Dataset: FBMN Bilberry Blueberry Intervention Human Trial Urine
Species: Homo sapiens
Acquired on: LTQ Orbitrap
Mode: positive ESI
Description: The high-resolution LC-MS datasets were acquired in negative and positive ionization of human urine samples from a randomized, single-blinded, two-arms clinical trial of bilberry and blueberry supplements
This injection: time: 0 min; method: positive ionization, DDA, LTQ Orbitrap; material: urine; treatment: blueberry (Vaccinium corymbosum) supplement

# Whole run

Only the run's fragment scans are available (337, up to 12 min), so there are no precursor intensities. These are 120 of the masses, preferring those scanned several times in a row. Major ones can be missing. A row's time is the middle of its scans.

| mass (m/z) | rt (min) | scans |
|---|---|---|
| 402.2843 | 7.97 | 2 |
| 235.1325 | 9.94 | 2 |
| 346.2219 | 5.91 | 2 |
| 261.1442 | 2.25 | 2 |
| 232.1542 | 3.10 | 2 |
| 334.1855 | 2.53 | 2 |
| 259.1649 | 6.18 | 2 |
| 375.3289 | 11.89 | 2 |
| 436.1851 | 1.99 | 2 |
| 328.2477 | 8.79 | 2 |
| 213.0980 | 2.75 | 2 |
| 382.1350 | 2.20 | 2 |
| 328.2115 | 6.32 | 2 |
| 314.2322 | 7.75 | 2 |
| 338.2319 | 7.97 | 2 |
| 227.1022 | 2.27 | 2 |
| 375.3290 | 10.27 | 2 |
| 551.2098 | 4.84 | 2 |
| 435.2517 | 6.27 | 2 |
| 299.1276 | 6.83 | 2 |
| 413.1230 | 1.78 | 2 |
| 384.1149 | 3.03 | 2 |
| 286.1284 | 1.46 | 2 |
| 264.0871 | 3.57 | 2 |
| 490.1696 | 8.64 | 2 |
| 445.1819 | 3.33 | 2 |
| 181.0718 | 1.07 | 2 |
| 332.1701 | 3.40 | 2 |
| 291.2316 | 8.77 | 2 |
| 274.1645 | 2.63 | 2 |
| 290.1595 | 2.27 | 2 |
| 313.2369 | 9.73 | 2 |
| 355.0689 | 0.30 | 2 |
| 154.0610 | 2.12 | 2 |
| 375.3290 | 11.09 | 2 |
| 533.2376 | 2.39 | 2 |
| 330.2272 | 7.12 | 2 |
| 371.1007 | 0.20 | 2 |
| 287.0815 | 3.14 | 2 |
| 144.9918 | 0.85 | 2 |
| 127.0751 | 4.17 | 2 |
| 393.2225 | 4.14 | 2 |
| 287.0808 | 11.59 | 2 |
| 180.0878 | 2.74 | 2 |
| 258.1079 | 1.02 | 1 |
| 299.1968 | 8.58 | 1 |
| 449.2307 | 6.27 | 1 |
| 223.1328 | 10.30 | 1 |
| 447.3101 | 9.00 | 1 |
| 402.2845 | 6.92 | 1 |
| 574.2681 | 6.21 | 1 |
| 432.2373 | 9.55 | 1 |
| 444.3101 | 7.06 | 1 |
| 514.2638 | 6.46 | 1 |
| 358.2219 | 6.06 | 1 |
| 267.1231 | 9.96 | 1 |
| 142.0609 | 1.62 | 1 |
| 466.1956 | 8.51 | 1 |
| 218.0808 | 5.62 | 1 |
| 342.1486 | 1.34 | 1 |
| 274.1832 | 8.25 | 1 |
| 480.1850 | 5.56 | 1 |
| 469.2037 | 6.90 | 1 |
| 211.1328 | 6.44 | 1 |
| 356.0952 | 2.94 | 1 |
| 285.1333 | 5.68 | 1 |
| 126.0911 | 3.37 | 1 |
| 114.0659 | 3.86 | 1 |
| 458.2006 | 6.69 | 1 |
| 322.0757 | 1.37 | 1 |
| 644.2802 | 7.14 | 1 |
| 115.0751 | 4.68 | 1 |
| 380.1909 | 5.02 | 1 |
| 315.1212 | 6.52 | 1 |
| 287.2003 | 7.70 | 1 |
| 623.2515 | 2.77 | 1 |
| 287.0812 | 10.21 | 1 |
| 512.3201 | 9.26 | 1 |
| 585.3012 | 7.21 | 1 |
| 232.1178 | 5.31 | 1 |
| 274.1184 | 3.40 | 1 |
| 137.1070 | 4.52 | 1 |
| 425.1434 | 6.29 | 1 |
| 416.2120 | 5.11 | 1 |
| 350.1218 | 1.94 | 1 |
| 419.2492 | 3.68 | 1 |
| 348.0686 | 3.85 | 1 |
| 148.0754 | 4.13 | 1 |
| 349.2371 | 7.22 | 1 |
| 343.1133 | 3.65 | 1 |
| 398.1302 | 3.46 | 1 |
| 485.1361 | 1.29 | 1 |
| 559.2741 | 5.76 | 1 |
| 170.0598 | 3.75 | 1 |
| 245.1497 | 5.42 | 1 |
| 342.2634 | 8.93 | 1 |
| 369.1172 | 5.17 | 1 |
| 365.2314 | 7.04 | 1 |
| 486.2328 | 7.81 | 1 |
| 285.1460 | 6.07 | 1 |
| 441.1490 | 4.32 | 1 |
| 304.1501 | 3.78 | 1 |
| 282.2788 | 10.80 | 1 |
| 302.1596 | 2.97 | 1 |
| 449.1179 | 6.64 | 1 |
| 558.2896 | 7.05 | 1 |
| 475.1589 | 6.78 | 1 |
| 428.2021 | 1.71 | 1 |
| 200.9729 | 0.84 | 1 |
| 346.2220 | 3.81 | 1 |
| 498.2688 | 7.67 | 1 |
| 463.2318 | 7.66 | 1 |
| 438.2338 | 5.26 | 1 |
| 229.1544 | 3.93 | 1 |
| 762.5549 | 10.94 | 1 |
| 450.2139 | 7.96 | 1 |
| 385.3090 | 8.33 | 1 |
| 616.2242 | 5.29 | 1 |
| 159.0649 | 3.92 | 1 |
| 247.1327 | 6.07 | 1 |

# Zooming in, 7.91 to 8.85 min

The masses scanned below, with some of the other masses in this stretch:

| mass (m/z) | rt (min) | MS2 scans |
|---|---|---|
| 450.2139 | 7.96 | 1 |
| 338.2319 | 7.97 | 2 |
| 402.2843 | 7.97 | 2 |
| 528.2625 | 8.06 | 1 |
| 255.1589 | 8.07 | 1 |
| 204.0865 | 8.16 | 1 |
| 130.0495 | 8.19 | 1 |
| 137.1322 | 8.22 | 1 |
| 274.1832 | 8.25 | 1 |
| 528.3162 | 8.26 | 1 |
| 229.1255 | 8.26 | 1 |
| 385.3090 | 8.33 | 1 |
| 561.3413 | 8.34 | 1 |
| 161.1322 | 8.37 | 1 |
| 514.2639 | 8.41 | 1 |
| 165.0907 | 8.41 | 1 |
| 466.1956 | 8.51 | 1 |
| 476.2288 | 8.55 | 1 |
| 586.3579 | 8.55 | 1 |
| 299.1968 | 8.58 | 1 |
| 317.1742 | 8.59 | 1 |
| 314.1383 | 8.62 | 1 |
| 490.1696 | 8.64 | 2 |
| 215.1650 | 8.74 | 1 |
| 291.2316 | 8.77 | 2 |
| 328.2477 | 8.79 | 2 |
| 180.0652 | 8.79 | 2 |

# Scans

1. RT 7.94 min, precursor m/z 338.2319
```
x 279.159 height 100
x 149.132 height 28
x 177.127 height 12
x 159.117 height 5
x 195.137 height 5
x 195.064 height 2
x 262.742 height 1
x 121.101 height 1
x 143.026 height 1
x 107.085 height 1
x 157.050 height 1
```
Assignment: Composition C19H32NO4+; not identified further. (p = 1.00). Likely class: Fatty Acyls.
Peaks:
- m/z 279.159 C16H23O4+ loss of C3H9N
- m/z 195.137 C12H19O2+
- m/z 177.127 C12H17O+
- m/z 159.117 C12H15+
- m/z 149.132 C11H17+

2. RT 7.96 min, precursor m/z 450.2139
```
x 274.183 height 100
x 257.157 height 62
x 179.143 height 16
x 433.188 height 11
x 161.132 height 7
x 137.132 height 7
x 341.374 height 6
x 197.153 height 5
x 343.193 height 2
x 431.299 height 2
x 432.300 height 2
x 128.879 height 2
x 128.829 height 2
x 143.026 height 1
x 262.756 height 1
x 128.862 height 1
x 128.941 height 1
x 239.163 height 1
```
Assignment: Candidate ion formulas, none certain: C20H36NO8S+, score 0.11. Neutral losses: NH3 to 433.188.

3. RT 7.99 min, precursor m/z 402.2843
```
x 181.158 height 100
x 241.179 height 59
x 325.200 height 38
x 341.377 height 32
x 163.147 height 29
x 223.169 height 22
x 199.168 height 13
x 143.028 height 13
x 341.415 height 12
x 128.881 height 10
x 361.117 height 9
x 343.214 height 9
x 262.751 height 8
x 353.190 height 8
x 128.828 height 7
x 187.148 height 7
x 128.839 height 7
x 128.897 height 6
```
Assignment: Ion formula probably C21H40NO6+. (p = 0.83).
Peaks:
- m/z 325.200 C18H29O5+
- m/z 241.179 C14H25O3+
- m/z 223.169 C14H23O2+
- m/z 199.168 C12H23O2+
- m/z 187.148 C14H19+
- m/z 181.158 C12H21O+
- m/z 163.147 C12H19+

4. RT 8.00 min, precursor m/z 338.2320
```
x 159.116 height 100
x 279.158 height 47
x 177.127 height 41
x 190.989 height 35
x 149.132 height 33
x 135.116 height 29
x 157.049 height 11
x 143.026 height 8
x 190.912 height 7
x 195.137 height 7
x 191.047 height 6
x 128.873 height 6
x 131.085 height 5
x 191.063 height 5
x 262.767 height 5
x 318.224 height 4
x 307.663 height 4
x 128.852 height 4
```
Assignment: Composition C19H32NO4+; not identified further. (p = 0.99).
Peaks:
- m/z 279.158 C16H23O4+ loss of C3H9N
- m/z 195.137 C12H19O2+
- m/z 177.127 C12H17O+
- m/z 159.116 C12H15+
- m/z 157.049 C7H9O4+
- m/z 149.132 C11H17+
- m/z 135.116 C10H15+
- m/z 131.085 C10H11+

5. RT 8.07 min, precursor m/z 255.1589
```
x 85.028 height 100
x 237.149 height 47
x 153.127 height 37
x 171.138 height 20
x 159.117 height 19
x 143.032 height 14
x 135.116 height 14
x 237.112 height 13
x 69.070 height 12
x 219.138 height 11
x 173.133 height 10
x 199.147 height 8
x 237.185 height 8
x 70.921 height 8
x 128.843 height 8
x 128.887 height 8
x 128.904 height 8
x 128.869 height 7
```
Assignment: Likely formula C14H22O4 ([M+H]+, ion C14H23O4+). (p = 0.73).
Peaks:
- m/z 237.149 C14H21O3+ loss of H2O
- m/z 219.138 C14H19O2+ loss of 2 H2O
- m/z 173.133 C13H17+
- m/z 171.138 C10H19O2+ loss of C4H4O2
- m/z 159.117 C12H15+
- m/z 153.127 C10H17O+
- m/z 135.116 C10H15+
- m/z 85.028 C4H5O2+
- m/z 69.070 C5H9+

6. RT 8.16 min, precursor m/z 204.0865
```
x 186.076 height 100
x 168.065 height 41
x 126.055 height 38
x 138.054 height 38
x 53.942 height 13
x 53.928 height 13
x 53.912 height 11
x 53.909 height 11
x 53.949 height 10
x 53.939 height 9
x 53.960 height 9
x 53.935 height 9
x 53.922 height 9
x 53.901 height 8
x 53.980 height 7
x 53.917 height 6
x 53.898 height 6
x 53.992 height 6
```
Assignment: Composition C8H14NO5+; not identified further. (p = 1.00).
Peaks:
- m/z 186.076 C8H12NO4+ loss of H2O
- m/z 168.065 C8H10NO3+ loss of 2 H2O
- m/z 138.054 C7H8NO2+
- m/z 126.055 C6H8NO2+ loss of C2H6O3

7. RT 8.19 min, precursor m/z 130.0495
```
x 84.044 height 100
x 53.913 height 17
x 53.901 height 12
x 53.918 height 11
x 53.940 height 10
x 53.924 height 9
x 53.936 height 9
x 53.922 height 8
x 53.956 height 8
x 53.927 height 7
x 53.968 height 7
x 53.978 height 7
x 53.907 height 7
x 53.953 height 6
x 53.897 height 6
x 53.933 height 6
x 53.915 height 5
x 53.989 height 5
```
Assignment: Likely formula C5H7NO3 ([M+H]+, ion C5H8NO3+). (p = 0.73). Likely class: Carboxylic acids and derivatives.
Ranked candidates for C5H7NO3 [M+H]+:
- Pyroglutamic acid, O=C1CCC(C(=O)O)N1, p=11%
- 4-hydroxy-2,3-dihydro-1H-pyrrole-2-carboxylic acid, O=C(O)C1CC(O)=CN1, p=11%
- something else, p=78%
Peaks:
- m/z 84.044 C4H6NO+ loss of CH2O2

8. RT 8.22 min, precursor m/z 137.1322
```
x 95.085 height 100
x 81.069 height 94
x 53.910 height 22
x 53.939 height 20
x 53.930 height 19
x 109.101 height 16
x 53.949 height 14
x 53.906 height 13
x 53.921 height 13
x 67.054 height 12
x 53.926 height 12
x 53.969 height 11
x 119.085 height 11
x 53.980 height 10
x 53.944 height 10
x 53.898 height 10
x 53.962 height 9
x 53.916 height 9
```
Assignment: Composition C10H17+; not identified further. (p = 1.00).
Peaks:
- m/z 109.101 C8H13+ loss of C2H4
- m/z 95.085 C7H11+ loss of C3H6
- m/z 81.069 C6H9+ loss of C4H8
- m/z 67.054 C5H7+ loss of C5H10

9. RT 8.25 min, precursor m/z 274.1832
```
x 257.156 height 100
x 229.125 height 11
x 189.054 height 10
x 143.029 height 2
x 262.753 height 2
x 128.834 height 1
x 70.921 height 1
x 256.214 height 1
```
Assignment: Ion formula probably C14H28NO2S+. This scan alone may not settle the call. (p = 0.69).
Peaks:
- m/z 257.156 C14H25O2S+ loss of NH3
- m/z 229.125 C12H21O2S+ loss of C2H7N

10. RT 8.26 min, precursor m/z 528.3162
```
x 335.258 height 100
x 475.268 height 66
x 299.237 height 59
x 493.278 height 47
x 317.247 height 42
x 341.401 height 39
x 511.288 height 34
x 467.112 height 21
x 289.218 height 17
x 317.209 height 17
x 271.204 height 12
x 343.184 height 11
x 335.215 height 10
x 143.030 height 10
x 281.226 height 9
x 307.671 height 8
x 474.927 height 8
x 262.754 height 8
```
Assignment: Likely formula C27H42O9 ([M+NH4]+, ion C27H46NO9+). (p = 0.95). Likely class: Steroids and steroid derivatives.
Peaks:
- m/z 511.288 C27H43O9+ loss of NH3
- m/z 493.278 C27H41O8+ loss of H2O + NH3
- m/z 475.268 C27H39O7+ loss of 2 H2O + NH3
- m/z 335.258 C21H35O3+
- m/z 317.247 C21H33O2+
- m/z 317.209 C20H29O3+
- m/z 299.237 C21H31O+
- m/z 281.226 C21H29+
- m/z 271.204 C19H27O+

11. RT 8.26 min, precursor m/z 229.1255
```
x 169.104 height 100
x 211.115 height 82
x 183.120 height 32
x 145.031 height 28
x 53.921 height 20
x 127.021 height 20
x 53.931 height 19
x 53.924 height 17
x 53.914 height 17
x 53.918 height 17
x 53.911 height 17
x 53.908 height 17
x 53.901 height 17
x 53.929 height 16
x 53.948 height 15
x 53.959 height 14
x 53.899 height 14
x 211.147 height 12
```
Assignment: Likely formula C12H20O2S ([M+H]+, ion C12H21O2S+). Some main peaks are unassigned, so the spectrum may be mixed.

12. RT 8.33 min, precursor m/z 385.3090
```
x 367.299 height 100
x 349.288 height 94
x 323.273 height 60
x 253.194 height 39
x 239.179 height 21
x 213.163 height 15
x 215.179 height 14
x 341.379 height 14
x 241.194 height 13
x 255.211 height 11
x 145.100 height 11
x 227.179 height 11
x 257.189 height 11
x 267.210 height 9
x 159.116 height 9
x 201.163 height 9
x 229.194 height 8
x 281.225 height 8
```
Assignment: Ion formula probably C26H41O2+. (p = 0.84).
Peaks:
- m/z 367.299 C26H39O+ loss of H2O
- m/z 349.288 C26H37+ loss of 2 H2O
- m/z 323.273 C24H35+ loss of C2H6O2
- m/z 281.225 C21H29+
- m/z 267.210 C20H27+
- m/z 257.189 C18H25O+
- m/z 255.211 C19H27+
- m/z 253.194 C19H25+
- m/z 241.194 C18H25+
- m/z 239.179 C18H23+
- m/z 229.194 C17H25+
- m/z 227.179 C17H23+
- m/z 215.179 C16H23+
- m/z 213.163 C16H21+
- m/z 201.163 C15H21+
- m/z 159.116 C12H15+
- m/z 145.100 C11H13+

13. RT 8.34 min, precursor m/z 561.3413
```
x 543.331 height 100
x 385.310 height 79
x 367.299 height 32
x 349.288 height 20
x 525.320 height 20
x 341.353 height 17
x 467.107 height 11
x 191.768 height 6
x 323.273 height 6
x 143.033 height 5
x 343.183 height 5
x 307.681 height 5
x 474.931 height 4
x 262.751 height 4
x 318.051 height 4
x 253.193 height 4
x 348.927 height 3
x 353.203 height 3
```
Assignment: Ion formula probably C32H49O8+. (p = 0.69).
Peaks:
- m/z 543.331 C32H47O7+ loss of H2O
- m/z 525.320 C32H45O6+ loss of 2 H2O
- m/z 385.310 C26H41O2+
- m/z 367.299 C26H39O+
- m/z 349.288 C26H37+
- m/z 323.273 C24H35+

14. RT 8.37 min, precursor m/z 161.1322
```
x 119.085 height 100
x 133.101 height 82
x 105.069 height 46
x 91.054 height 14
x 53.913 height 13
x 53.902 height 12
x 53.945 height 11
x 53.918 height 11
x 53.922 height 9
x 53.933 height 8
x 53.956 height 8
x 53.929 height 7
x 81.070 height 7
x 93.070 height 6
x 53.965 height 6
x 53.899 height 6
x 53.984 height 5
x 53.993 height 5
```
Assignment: Composition C12H17+; not identified further. This scan alone may not settle the call. (p = 0.97).
Peaks:
- m/z 133.101 C10H13+ loss of C2H4
- m/z 119.085 C9H11+ loss of C3H6
- m/z 105.069 C8H9+ loss of C4H8
- m/z 93.070 C7H9+ loss of C5H8
- m/z 91.054 C7H7+ loss of C5H10
- m/z 81.070 C6H9+ loss of C6H8

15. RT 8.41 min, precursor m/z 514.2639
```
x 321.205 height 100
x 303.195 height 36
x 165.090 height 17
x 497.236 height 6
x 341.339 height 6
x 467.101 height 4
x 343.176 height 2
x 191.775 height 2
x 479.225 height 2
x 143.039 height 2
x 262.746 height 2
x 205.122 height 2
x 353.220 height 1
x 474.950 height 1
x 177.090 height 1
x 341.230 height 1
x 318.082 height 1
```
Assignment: Likely formula C25H36O10 ([M+NH4]+, ion C25H40NO10+). (p = 0.98).
Peaks:
- m/z 497.236 C25H37O10+ loss of NH3
- m/z 321.205 C19H29O4+
- m/z 303.195 C19H27O3+
- m/z 165.090 C10H13O2+

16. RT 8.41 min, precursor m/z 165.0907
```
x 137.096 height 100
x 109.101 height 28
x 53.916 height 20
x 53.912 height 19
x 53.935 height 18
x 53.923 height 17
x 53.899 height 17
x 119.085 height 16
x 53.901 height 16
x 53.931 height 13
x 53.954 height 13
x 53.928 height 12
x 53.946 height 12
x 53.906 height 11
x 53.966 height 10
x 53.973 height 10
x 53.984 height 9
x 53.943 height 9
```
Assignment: Composition C10H13O2+; not identified further. Some main peaks are unassigned, so the spectrum may be mixed.

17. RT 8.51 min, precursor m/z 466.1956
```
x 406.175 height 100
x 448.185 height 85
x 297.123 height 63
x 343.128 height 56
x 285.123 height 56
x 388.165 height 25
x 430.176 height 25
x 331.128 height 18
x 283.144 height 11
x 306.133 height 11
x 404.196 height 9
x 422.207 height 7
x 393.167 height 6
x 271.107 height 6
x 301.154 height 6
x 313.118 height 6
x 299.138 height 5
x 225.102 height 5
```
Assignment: Likely formula C25H27N3O6 ([M+H]+, ion C25H28N3O6+). (p = 0.96). Likely class: Tetrapyrroles and derivatives.
Ranked candidates for C25H27N3O6 [M+H]+:
- Uroerythrin, C=CC1=C(C)C(=O)N=C1C=c1[nH]c(=Cc2[nH]c(O)c(C)c2CCC(=O)O)c(CCC(=O)O)c1C, p=25%
- C=CC1=C(C)C(=Cc2[nH]c(C=C3NC(=O)C(C)=C3CCC(=O)O)c(CCC(=O)O)c2C)NC1=O, p=23%
- something else, p=52%
Peaks:
- m/z 448.185 C25H26N3O5+ loss of H2O
- m/z 430.176 C25H24N3O4+ loss of 2 H2O
- m/z 422.207 C24H28N3O4+ loss of CO2
- m/z 406.175 C23H24N3O4+ loss of C2H4O2
- m/z 404.196 C24H26N3O3+ loss of CH2O3
- m/z 388.165 C23H22N3O3+ loss of C2H6O3
- m/z 343.128 C18H19N2O5+
- m/z 331.128 C17H19N2O5+
- m/z 313.118 C17H17N2O4+
- m/z 306.133 C16H20NO5+
- m/z 301.154 C17H21N2O3+
- m/z 299.138 C17H19N2O3+
- m/z 297.123 C17H17N2O3+
- m/z 285.123 C16H17N2O3+
- m/z 283.144 C17H19N2O2+
- m/z 271.107 C15H15N2O3+
- m/z 225.102 C14H13N2O+

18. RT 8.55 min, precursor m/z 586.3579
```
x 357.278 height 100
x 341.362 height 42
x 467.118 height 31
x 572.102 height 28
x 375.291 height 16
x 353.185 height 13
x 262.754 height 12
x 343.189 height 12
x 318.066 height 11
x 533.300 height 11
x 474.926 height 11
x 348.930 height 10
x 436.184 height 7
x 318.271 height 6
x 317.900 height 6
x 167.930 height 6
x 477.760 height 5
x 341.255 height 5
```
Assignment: Ion formula probably C30H52NO10+. This scan alone may not settle the call.

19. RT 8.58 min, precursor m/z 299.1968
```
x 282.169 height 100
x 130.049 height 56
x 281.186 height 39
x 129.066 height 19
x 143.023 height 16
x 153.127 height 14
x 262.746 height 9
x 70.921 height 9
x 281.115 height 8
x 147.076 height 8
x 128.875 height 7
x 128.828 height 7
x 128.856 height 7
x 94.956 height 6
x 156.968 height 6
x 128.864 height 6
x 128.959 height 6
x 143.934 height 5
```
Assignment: Ion formula probably C15H27N2O4+. (p = 0.81).
Peaks:
- m/z 282.169 C15H24NO4+ loss of NH3
- m/z 281.186 C15H25N2O3+ loss of H2O
- m/z 153.127 C10H17O+
- m/z 147.076 C5H11N2O3+
- m/z 130.049 C5H8NO3+
- m/z 129.066 C5H9N2O2+

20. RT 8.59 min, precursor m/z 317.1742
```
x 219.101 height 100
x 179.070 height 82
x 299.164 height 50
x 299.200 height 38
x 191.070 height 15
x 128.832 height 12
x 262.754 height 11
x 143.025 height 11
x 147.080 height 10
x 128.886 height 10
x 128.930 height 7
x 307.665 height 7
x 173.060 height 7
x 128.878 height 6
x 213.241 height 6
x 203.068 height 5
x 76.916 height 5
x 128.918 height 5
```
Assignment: Likely formula C19H24O4 ([M+H]+, ion C19H25O4+). This scan alone may not settle the call. (p = 0.73).
Peaks:
- m/z 299.164 C19H23O3+ loss of H2O
- m/z 219.101 C13H15O3+ loss of C6H10O
- m/z 191.070 C11H11O3+
- m/z 179.070 C10H11O3+
- m/z 173.060 C11H9O2+
- m/z 147.080 C10H11O+

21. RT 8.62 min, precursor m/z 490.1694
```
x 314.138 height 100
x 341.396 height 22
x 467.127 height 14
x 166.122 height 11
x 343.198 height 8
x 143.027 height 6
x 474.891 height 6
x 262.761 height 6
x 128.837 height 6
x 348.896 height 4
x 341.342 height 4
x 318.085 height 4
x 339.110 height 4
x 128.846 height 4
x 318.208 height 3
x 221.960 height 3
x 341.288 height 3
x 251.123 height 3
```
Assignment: Neutral losses: C6H8O6 to 314.138.

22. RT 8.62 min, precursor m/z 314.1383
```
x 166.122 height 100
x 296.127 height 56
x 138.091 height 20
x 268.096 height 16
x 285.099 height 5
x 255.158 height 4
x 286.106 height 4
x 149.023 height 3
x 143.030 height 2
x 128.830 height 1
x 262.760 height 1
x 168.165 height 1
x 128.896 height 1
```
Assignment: Putatively 2-[4-(Diethylamino)-2-hydroxybenzoyl]benzoic acid (C18H19NO4, [M+H]+): CCN(CC)c1ccc(C(=O)c2ccccc2C(=O)O)c(O)c1.
Peaks:
- m/z 296.127 C18H18NO3+ loss of H2O
- m/z 268.096 C16H14NO3+ loss of C2H6O
- m/z 166.122 C10H16NO+ from *c1ccc(N(CC)CC)cc1O
- m/z 149.023 C8H5O3+ from *C(=O)c1ccccc1C(=O)O
- m/z 138.091 C8H12NO+

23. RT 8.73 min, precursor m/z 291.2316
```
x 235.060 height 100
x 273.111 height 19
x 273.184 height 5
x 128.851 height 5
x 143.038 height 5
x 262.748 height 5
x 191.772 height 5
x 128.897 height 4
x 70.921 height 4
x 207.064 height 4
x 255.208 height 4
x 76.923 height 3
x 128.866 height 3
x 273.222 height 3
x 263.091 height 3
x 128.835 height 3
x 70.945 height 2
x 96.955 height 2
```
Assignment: Composition C19H31O2+; not identified further. This scan alone may not settle the call. Some main peaks are unassigned, so the spectrum may be mixed.

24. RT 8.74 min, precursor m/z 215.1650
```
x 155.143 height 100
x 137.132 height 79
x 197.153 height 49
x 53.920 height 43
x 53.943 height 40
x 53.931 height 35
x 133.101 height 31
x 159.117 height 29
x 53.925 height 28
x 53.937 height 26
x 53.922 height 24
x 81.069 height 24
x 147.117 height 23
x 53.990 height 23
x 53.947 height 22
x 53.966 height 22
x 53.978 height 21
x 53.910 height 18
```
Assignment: Neutral losses: H2O to 197.153, C2H4O2 to 155.143.

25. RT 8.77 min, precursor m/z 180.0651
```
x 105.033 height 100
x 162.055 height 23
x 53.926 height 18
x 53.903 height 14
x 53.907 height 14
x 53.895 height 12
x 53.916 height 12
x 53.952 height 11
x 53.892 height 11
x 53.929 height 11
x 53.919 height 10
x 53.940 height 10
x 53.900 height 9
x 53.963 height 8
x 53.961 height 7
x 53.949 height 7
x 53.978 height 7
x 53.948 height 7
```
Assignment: Tentatively Hippuric acid, O=C(O)CNC(=O)c1ccccc1 or a related isomer (C9H9NO3, [M+H]+). (p = 0.65). Likely class: Benzene and substituted derivatives.
Ranked candidates for C9H9NO3 [M+H]+:
- Hippuric acid, O=C(O)CNC(=O)c1ccccc1, p=30%
- something else, p=70%
Peaks:
- m/z 162.055 C9H8NO2+ loss of H2O
- m/z 105.033 C7H5O+ loss of C2H5NO2

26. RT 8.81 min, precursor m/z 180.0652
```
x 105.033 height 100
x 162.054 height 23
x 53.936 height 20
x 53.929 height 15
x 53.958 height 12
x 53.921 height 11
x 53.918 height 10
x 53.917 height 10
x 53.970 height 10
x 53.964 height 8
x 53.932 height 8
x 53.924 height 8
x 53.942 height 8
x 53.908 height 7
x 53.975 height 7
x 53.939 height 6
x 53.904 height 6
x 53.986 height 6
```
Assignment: Tentatively Hippuric acid, O=C(O)CNC(=O)c1ccccc1 or a related isomer (C9H9NO3, [M+H]+). (p = 0.63).
Peaks:
- m/z 162.054 C9H8NO2+ loss of H2O
- m/z 105.033 C7H5O+ loss of C2H5NO2

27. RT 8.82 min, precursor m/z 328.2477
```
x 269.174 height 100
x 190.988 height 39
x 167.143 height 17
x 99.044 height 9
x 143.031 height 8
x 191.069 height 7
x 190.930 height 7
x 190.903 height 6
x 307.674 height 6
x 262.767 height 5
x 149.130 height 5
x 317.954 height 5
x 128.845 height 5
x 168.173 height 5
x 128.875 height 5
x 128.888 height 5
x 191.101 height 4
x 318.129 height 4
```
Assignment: Composition C18H34NO4+; not identified further. (p = 0.94).
Peaks:
- m/z 269.174 C15H25O4+ loss of C3H9N
- m/z 167.143 C11H19O+
- m/z 99.044 C5H7O2+

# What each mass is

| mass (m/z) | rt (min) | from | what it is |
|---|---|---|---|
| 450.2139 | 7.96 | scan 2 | unknown |
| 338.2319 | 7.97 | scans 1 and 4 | C19H32NO4+ |
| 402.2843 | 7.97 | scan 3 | tentatively C21H40NO6+ |
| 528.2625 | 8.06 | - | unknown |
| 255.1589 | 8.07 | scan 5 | probably C14H22O4 [M+H]+ |
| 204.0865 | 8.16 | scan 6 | C8H14NO5+ |
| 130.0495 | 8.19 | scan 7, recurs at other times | probably C5H7NO3 [M+H]+ (perhaps background, or a peak's tail) |
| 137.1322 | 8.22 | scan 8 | C10H17+ |
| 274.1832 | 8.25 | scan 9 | tentatively C14H28NO2S+ |
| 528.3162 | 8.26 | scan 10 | probably C27H42O9 [M+NH4]+ |
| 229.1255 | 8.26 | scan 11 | probably C12H20O2S [M+H]+ (the spectrum may be mixed) |
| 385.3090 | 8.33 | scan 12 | tentatively C26H41O2+ |
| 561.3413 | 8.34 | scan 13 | tentatively C32H49O8+ |
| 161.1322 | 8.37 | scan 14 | probably C12H17+ |
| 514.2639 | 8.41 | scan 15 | probably C25H36O10 [M+NH4]+ |
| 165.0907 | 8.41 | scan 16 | probably C10H13O2+ (the spectrum may be mixed) |
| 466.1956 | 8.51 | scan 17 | probably C25H27N3O6 [M+H]+ |
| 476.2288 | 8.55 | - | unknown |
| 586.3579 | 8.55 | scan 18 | tentatively C30H52NO10+ |
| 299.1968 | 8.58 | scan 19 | tentatively C15H27N2O4+ |
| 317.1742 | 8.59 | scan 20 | probably C19H24O4 [M+H]+ |
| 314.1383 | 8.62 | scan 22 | putatively 2-[4-(Diethylamino)-2-hydroxybenzoyl]benzoic acid, C18H19NO4 [M+H]+, usually a lab contaminant |
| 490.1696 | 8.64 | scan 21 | unknown |
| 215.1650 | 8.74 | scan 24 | unknown |
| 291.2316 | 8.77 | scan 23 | probably C19H31O2+ (the spectrum may be mixed) |
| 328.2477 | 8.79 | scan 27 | C18H34NO4+ |
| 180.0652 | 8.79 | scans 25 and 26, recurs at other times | tentatively Hippuric acid or an isomer, C9H9NO3 [M+H]+ (perhaps background, or a peak's tail) |